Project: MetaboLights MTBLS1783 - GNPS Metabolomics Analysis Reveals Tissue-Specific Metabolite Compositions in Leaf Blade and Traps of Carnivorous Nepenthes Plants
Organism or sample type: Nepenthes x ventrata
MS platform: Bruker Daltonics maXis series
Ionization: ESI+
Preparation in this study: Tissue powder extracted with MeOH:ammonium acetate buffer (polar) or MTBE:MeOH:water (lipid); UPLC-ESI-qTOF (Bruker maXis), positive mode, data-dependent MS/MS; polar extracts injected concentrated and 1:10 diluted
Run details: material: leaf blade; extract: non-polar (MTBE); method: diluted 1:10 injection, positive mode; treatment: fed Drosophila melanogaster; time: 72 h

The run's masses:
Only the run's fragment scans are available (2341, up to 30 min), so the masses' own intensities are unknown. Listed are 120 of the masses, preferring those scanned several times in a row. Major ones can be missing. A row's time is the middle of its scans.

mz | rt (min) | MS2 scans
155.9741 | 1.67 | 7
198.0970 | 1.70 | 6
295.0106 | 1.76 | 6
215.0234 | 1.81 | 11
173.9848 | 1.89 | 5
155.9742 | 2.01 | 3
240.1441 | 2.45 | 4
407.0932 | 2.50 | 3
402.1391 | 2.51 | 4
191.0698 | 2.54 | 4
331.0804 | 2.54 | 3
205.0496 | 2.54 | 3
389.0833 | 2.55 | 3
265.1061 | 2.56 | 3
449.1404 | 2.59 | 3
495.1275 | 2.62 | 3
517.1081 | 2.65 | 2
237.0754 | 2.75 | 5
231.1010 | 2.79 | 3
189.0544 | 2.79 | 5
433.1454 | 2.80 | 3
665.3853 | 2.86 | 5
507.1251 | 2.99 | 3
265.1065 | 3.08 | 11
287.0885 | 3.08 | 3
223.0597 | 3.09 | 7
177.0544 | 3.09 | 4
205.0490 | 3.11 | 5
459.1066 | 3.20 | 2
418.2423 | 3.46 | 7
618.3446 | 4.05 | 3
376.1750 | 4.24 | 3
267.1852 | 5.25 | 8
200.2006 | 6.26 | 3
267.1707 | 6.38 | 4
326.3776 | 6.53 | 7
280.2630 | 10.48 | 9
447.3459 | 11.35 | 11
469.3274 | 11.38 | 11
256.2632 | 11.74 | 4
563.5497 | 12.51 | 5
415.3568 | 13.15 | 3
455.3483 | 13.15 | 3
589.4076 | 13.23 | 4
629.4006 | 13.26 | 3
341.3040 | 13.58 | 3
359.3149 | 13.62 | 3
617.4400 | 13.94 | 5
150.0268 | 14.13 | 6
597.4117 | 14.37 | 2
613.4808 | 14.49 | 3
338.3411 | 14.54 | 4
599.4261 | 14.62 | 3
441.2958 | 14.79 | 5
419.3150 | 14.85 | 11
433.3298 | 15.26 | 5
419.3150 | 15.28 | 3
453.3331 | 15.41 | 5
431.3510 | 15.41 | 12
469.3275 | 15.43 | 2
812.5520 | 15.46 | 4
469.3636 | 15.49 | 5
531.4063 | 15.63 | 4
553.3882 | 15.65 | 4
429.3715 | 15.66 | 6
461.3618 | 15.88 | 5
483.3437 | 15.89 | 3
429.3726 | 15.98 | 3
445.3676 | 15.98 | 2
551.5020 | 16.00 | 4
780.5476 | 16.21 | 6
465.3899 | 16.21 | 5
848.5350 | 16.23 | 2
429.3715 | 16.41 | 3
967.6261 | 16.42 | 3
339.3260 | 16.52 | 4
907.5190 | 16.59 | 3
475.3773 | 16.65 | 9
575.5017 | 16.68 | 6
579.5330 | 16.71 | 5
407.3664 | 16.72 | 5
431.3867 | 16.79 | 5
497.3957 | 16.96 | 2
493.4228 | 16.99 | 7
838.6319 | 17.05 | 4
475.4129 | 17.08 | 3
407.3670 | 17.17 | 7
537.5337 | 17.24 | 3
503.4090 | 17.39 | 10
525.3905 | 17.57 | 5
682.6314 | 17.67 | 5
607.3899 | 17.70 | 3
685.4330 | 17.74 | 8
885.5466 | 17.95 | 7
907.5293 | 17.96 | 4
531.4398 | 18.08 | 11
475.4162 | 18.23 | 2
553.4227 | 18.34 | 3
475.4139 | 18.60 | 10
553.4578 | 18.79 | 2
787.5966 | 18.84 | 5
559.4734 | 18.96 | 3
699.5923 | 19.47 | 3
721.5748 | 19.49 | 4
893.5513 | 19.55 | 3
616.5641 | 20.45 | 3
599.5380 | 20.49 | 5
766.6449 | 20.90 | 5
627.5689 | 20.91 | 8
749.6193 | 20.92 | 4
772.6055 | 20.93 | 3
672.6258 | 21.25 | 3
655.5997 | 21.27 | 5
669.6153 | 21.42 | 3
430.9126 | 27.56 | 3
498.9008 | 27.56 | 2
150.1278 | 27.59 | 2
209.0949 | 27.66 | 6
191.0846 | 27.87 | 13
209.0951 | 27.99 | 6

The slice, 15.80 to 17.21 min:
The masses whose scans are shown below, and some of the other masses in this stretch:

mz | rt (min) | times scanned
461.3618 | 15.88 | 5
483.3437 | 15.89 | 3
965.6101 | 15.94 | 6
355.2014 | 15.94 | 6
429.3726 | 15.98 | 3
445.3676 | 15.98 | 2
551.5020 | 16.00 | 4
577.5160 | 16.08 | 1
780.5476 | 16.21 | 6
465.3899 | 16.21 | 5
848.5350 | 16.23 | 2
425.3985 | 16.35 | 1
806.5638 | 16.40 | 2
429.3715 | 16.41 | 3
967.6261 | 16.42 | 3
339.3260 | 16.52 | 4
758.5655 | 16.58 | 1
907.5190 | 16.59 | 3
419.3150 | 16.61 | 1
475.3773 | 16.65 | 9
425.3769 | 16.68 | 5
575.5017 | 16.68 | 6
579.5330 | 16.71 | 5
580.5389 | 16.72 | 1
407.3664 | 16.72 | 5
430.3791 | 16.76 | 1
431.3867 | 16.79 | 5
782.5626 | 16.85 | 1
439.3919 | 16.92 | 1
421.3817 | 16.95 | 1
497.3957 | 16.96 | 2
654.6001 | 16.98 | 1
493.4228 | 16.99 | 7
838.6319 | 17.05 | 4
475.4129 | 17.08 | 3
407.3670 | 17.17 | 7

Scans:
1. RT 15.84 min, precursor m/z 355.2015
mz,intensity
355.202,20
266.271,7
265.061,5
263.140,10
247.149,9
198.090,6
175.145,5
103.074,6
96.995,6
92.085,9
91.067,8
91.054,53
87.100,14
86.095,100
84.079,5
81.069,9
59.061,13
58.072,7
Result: Ion formula C21H27N2O3+; adduct and structure open. A better scan would help confirm this.
Annotated peaks: 59.061 C2H7N2+; 86.095 C5H12N+; 91.054 C7H7+; 103.074 C5H11O2+; 198.090 C13H12NO+ (C8H15NO2 lost); 355.202 C21H27N2O3+ (precursor)

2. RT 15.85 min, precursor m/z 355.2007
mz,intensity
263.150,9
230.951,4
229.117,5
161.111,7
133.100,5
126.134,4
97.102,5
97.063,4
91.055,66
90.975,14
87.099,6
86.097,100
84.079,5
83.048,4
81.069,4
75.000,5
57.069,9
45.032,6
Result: Ion formula C21H27N2O3+; adduct and structure open. A better scan would help confirm this.
Annotated peaks: 45.032 C2H5O+; 57.069 C4H9+; 81.069 C6H9+; 86.097 C5H12N+; 91.055 C7H7+; 97.102 C7H13+

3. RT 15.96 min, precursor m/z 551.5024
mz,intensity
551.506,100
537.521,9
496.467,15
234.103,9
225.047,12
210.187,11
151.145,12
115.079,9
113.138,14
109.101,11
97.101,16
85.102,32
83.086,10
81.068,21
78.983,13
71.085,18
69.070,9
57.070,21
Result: Low-mass fragments fit 109.101 C8H13+, 97.101 C7H13+, 85.102 C6H13+, 69.070 C5H9+, 57.070 C4H9+. Formula: undetermined. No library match.

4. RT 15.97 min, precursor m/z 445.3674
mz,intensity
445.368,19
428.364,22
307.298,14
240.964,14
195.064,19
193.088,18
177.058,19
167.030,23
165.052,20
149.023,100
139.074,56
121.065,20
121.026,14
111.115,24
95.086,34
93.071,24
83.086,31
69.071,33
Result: Ion formula probably C29H49O3+. The call may need more than this one scan.

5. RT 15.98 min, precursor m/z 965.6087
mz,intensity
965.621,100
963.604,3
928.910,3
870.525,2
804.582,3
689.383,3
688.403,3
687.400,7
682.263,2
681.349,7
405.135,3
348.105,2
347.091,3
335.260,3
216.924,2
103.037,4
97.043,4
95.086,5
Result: Ion formula probably C53H90O13P+.

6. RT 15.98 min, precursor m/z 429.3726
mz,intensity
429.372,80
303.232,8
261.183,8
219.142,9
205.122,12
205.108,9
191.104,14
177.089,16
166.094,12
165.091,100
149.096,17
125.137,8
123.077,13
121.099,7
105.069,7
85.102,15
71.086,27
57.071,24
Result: Ion formula probably C29H49O2+.
Annotated peaks: 57.071 C4H9+; 71.086 C5H11+; 85.102 C6H13+; 105.069 C8H9+; 149.096 C10H13O+; 165.091 C10H13O2+; 205.122 C13H17O2+; 303.232 C20H31O2+ (C9H18 lost); 429.372 C29H49O2+ (precursor)

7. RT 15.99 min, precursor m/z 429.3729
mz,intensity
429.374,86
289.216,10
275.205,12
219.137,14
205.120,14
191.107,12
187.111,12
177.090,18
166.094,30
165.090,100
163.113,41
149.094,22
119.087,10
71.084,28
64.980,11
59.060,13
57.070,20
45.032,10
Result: Ion formula C29H49O2+; adduct and structure open. A better scan would help confirm this.

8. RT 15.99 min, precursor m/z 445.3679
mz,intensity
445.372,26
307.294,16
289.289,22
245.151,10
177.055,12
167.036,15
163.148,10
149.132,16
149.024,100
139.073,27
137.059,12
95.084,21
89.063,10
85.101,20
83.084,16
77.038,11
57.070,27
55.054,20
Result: Low-mass fragments fit 163.148 C12H19+, 85.101 C6H13+, 57.070 C4H9+, 55.054 C4H7+. Formula: undetermined. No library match.

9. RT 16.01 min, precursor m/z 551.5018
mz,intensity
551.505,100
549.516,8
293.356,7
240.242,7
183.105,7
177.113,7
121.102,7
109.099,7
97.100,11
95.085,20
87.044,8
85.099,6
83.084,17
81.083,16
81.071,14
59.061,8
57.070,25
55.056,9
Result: Ion formula C35H67O4+; adduct and structure open.

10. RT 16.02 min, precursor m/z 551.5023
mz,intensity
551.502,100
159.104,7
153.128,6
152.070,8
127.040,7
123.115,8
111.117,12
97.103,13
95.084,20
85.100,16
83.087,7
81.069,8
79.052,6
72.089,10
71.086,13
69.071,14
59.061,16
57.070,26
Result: Ion formula C35H67O4+; adduct and structure open.

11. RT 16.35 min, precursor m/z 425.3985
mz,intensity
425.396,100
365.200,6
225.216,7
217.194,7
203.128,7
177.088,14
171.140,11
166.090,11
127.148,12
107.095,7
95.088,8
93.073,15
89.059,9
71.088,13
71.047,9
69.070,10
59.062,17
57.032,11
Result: Ion formula probably C27H53O3+. A better scan would help confirm this.

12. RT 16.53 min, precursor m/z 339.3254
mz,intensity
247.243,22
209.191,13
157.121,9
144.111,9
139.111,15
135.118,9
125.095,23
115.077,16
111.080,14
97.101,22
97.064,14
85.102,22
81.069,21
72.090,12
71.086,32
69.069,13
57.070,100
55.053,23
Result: Ion formula C22H43O2+; adduct and structure open. Class: Fatty Acyls.
Annotated peaks: 55.053 C4H7+; 57.070 C4H9+; 69.069 C5H9+; 71.086 C5H11+; 85.102 C6H13+; 97.064 C6H9O+; 97.101 C7H13+; 111.080 C7H11O+; 125.095 C8H13O+; 139.111 C9H15O+; 157.121 C9H17O2+ (C13H26 lost)

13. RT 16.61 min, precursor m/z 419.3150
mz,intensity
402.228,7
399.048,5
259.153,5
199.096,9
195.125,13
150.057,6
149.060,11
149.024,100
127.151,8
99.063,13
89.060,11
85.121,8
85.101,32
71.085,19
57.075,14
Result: Low-mass fragments fit 89.060 C4H9O2+, 85.101 C6H13+, 71.085 C5H11+. Formula: undetermined. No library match.

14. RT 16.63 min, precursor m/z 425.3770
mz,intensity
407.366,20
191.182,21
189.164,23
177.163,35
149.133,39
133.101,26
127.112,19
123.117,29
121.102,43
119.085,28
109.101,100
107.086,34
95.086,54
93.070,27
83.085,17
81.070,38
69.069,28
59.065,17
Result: Ion formula C30H49O+; adduct and structure open.
Ranked candidates for C30H48O [M+H]+: 13% CC(C)=CC=CC(C)C1CCC2(C)C3=C(CCC12C)C1(C)CCC(O)C(C)(C)C1CC3; 87% other
Annotated peaks: 81.070 C6H9+; 83.085 C6H11+; 93.070 C7H9+; 95.086 C7H11+; 107.086 C8H11+; 109.101 C8H13+; 119.085 C9H11+; 121.102 C9H13+; 123.117 C9H15+; 127.112 C8H15O+; 133.101 C10H13+; 149.133 C11H17+; 177.163 C13H21+; 189.164 C14H21+; 407.366 C30H47+ (H2O lost)

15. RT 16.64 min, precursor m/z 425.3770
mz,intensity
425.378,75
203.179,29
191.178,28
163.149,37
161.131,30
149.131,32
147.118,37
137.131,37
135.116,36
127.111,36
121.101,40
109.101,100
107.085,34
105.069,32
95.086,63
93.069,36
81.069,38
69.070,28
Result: Ion formula C30H49O+; adduct and structure open.
Ranked candidates: 26% Uvaol, CC1CCC2(CO)CCC3(C)C(=CCC4C5(C)CCC(O)C(C)(C)C5CCC43C)C2C1C as [M+H-H2O]+; 5% Betulin, C=C(C)C1CCC2(CO)CCC3(C)C(CCC4C5(C)CCC(O)C(C)(C)C5CCC43C)C12 as [M+H-H2O]+; 4% Protopanaxadiol, CC(C)=CCCC(C)(O)C1CCC2(C)C1C(O)CC1C3(C)CCC(O)C(C)(C)C3CCC12C as [M+H-2H2O]+; 65% other
Annotated peaks: 69.070 C5H9+; 81.069 C6H9+; 93.069 C7H9+; 95.086 C7H11+; 105.069 C8H9+; 107.085 C8H11+; 109.101 C8H13+; 121.101 C9H13+; 127.111 C8H15O+; 135.116 C10H15+; 147.118 C11H15+; 149.131 C11H17+; 191.178 C14H23+; 203.179 C15H23+; 425.378 C30H49O+ (precursor)

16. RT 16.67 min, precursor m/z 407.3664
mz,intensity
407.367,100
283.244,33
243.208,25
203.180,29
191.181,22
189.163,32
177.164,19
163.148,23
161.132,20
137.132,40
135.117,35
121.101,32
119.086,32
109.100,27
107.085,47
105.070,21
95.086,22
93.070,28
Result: Ion formula C30H47+; adduct and structure open.
Annotated peaks: 93.070 C7H9+; 95.086 C7H11+; 105.070 C8H9+; 107.085 C8H11+; 109.100 C8H13+; 119.086 C9H11+; 121.101 C9H13+; 135.117 C10H15+; 137.132 C10H17+; 161.132 C12H17+; 163.148 C12H19+; 177.164 C13H21+; 189.163 C14H21+; 203.180 C15H23+; 407.367 C30H47+ (precursor)

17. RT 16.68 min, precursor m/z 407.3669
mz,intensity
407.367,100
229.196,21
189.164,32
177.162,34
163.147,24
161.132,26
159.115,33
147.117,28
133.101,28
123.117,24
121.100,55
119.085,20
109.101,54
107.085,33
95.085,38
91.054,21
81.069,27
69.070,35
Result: Ion formula C30H47+; adduct and structure open.
Annotated peaks: 69.070 C5H9+; 81.069 C6H9+; 91.054 C7H7+; 95.085 C7H11+; 107.085 C8H11+; 109.101 C8H13+; 119.085 C9H11+; 121.100 C9H13+; 123.117 C9H15+; 133.101 C10H13+; 147.117 C11H15+; 161.132 C12H17+; 189.164 C14H21+; 229.196 C17H25+ (C13H22 lost); 407.367 C30H47+ (precursor)

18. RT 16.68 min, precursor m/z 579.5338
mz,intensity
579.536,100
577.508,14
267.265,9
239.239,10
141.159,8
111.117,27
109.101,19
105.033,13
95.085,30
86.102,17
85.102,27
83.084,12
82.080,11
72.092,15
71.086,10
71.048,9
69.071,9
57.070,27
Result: Ion formula C37H71O4+; adduct and structure open. Class: Glycerolipids.
Annotated peaks: 57.070 C4H9+; 69.071 C5H9+; 71.048 C4H7O+; 71.086 C5H11+; 85.102 C6H13+; 95.085 C7H11+; 105.033 C7H5O+; 109.101 C8H13+; 111.117 C8H15+; 579.536 C37H71O4+ (precursor)

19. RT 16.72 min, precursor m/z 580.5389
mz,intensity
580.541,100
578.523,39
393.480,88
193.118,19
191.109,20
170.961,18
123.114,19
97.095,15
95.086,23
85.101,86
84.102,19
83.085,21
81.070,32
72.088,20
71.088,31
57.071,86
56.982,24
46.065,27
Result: Low-mass fragments fit 95.086 C7H11+, 85.101 C6H13+, 83.085 C6H11+, 81.070 C6H9+, 46.065 C2H8N+. Formula: undetermined. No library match.

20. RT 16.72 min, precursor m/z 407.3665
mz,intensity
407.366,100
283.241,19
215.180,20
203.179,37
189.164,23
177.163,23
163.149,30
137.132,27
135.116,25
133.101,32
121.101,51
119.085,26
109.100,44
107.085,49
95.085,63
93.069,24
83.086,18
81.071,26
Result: Ion formula C30H47+; adduct and structure open.
Annotated peaks: 81.071 C6H9+; 83.086 C6H11+; 93.069 C7H9+; 95.085 C7H11+; 107.085 C8H11+; 119.085 C9H11+; 121.101 C9H13+; 133.101 C10H13+; 135.116 C10H15+; 137.132 C10H17+; 163.149 C12H19+; 177.163 C13H21+; 189.164 C14H21+; 203.179 C15H23+; 283.241 C21H31+ (C9H16 lost); 407.366 C30H47+ (precursor)

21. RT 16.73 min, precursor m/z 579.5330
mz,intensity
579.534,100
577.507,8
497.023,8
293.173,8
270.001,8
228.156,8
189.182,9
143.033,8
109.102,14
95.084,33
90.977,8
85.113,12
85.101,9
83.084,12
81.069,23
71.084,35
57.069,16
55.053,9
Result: Ion formula probably C37H71O4+.

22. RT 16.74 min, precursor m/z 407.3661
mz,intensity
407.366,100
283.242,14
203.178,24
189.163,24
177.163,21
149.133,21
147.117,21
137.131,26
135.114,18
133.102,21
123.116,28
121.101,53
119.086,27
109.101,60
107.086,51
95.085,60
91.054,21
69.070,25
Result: Ion formula C30H47+; adduct and structure open.
Annotated peaks: 69.070 C5H9+; 91.054 C7H7+; 95.085 C7H11+; 107.086 C8H11+; 109.101 C8H13+; 119.086 C9H11+; 121.101 C9H13+; 123.116 C9H15+; 133.102 C10H13+; 137.131 C10H17+; 147.117 C11H15+; 149.133 C11H17+; 177.163 C13H21+; 189.163 C14H21+; 283.242 C21H31+ (C9H16 lost); 407.366 C30H47+ (precursor)

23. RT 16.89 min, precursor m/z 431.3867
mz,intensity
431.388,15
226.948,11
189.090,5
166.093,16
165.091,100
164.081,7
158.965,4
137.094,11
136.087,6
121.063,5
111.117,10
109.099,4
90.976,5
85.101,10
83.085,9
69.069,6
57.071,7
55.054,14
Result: Ion formula C29H51O2+; adduct and structure open.
Annotated peaks: 55.054 C4H7+; 69.069 C5H9+; 83.085 C6H11+; 85.101 C6H13+; 111.117 C8H15+; 165.091 C10H13O2+; 431.388 C29H51O2+ (precursor)

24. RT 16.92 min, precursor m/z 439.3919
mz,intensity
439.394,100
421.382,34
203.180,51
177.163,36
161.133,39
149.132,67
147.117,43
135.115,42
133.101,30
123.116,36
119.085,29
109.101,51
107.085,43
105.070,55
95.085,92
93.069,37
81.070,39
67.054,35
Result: Ion formula probably C31H51O+. A better scan would help confirm this.
Ranked candidates for C31H50O [M+H]+: 11% C=CC12CCC(C(=C)C)C1C1CCC3C4(C)CCC(O)C(C)(C)C4CCC3(C)C1(C)CC2; 6% C=C(C)C(C)C=CC(C)C1CCC2(C)C3CCC4C(C)(C)C(O)CCC45CC35CCC12C; 83% other
Annotated peaks: 67.054 C5H7+; 81.070 C6H9+; 93.069 C7H9+; 95.085 C7H11+; 105.070 C8H9+; 107.085 C8H11+; 109.101 C8H13+; 119.085 C9H11+; 123.116 C9H15+; 133.101 C10H13+; 147.117 C11H15+; 149.132 C11H17+; 177.163 C13H21+; 203.180 C15H23+; 421.382 C31H49+ (H2O lost); 439.394 C31H51O+ (precursor)

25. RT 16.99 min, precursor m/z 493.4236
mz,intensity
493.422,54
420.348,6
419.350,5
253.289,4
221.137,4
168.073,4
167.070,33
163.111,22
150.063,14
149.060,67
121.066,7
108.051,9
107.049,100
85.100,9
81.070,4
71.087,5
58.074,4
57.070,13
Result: Ion formula C31H57O4+; adduct and structure open. This ion alone may not settle the call.
Annotated peaks: 57.070 C4H9+; 85.100 C6H13+; 107.049 C7H7O+; 149.060 C9H9O2+; 163.111 C11H15O+; 167.070 C9H11O3+; 253.289 C18H37+; 419.350 C27H47O3+ (C4H10O lost); 493.422 C31H57O4+ (precursor)

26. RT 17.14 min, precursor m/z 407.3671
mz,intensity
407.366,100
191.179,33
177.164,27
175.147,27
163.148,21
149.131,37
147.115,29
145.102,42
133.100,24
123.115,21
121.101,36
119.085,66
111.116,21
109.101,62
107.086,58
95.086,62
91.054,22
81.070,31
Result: Ion formula C30H47+; adduct and structure open.
Annotated peaks: 81.070 C6H9+; 91.054 C7H7+; 95.086 C7H11+; 107.086 C8H11+; 109.101 C8H13+; 111.116 C8H15+; 119.085 C9H11+; 121.101 C9H13+; 145.102 C11H13+; 163.148 C12H19+; 175.147 C13H19+; 177.164 C13H21+; 191.179 C14H23+; 407.366 C30H47+ (precursor)

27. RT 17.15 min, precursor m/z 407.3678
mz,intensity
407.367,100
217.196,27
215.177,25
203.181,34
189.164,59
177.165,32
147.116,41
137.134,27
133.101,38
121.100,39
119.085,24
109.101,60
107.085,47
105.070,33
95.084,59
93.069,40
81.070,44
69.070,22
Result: Ion formula C30H47+; adduct and structure open.
Annotated peaks: 69.070 C5H9+; 81.070 C6H9+; 93.069 C7H9+; 105.070 C8H9+; 107.085 C8H11+; 109.101 C8H13+; 119.085 C9H11+; 121.100 C9H13+; 133.101 C10H13+; 147.116 C11H15+; 189.164 C14H21+; 217.196 C16H25+ (C14H22 lost); 407.367 C30H47+ (precursor)

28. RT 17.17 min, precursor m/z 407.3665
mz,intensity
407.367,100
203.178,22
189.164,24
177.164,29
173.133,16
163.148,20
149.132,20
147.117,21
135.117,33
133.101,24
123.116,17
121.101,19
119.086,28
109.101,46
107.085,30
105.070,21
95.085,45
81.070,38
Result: Ion formula C30H47+; adduct and structure open.
Annotated peaks: 81.070 C6H9+; 95.085 C7H11+; 105.070 C8H9+; 107.085 C8H11+; 109.101 C8H13+; 119.086 C9H11+; 121.101 C9H13+; 123.116 C9H15+; 133.101 C10H13+; 135.117 C10H15+; 147.117 C11H15+; 149.132 C11H17+; 163.148 C12H19+; 173.133 C13H17+; 177.164 C13H21+; 189.164 C14H21+; 407.367 C30H47+ (precursor)

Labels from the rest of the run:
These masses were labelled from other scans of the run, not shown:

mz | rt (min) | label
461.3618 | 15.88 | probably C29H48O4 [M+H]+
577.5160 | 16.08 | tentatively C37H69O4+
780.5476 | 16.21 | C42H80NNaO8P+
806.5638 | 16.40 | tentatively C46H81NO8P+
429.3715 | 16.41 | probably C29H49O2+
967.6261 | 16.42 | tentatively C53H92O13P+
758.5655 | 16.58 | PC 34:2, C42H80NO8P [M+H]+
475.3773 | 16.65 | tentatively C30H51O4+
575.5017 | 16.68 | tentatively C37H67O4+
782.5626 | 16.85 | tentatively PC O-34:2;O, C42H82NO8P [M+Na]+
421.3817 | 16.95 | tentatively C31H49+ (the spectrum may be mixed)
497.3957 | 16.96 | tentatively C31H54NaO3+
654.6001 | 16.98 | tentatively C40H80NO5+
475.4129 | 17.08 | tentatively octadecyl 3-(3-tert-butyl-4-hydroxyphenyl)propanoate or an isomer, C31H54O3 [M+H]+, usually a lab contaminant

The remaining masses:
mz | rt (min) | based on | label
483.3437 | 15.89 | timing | probably [M+Na]+ of the molecule that gives 461.3618 (C29H48O4)
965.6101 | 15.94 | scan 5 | tentatively C53H90O13P+
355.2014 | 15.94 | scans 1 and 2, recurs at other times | probably C21H27N2O3+ (perhaps background, or a peak's tail)
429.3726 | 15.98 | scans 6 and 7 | tentatively C29H49O2+
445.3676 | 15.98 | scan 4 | tentatively C29H49O3+
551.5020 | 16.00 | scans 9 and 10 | probably C35H67O4+
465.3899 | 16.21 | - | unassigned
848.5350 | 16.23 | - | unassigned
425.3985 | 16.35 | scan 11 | tentatively C27H53O3+
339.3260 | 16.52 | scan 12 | C22H43O2+
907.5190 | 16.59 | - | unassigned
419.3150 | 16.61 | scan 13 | unassigned
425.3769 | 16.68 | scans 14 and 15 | C30H49O+
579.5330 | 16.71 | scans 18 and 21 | C37H71O4+
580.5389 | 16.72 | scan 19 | unassigned
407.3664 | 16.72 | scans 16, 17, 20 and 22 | C30H47+
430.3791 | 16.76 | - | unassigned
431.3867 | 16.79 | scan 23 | C29H51O2+
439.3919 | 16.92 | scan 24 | tentatively C31H51O+
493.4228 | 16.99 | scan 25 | probably C31H57O4+
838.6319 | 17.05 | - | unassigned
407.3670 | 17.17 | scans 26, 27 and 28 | C30H47+

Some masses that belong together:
- At 15.88 min, 2 masses probably come from one molecule, C29H48O4: 461.3618 [M+H]+ and 483.3437 [M+Na]+.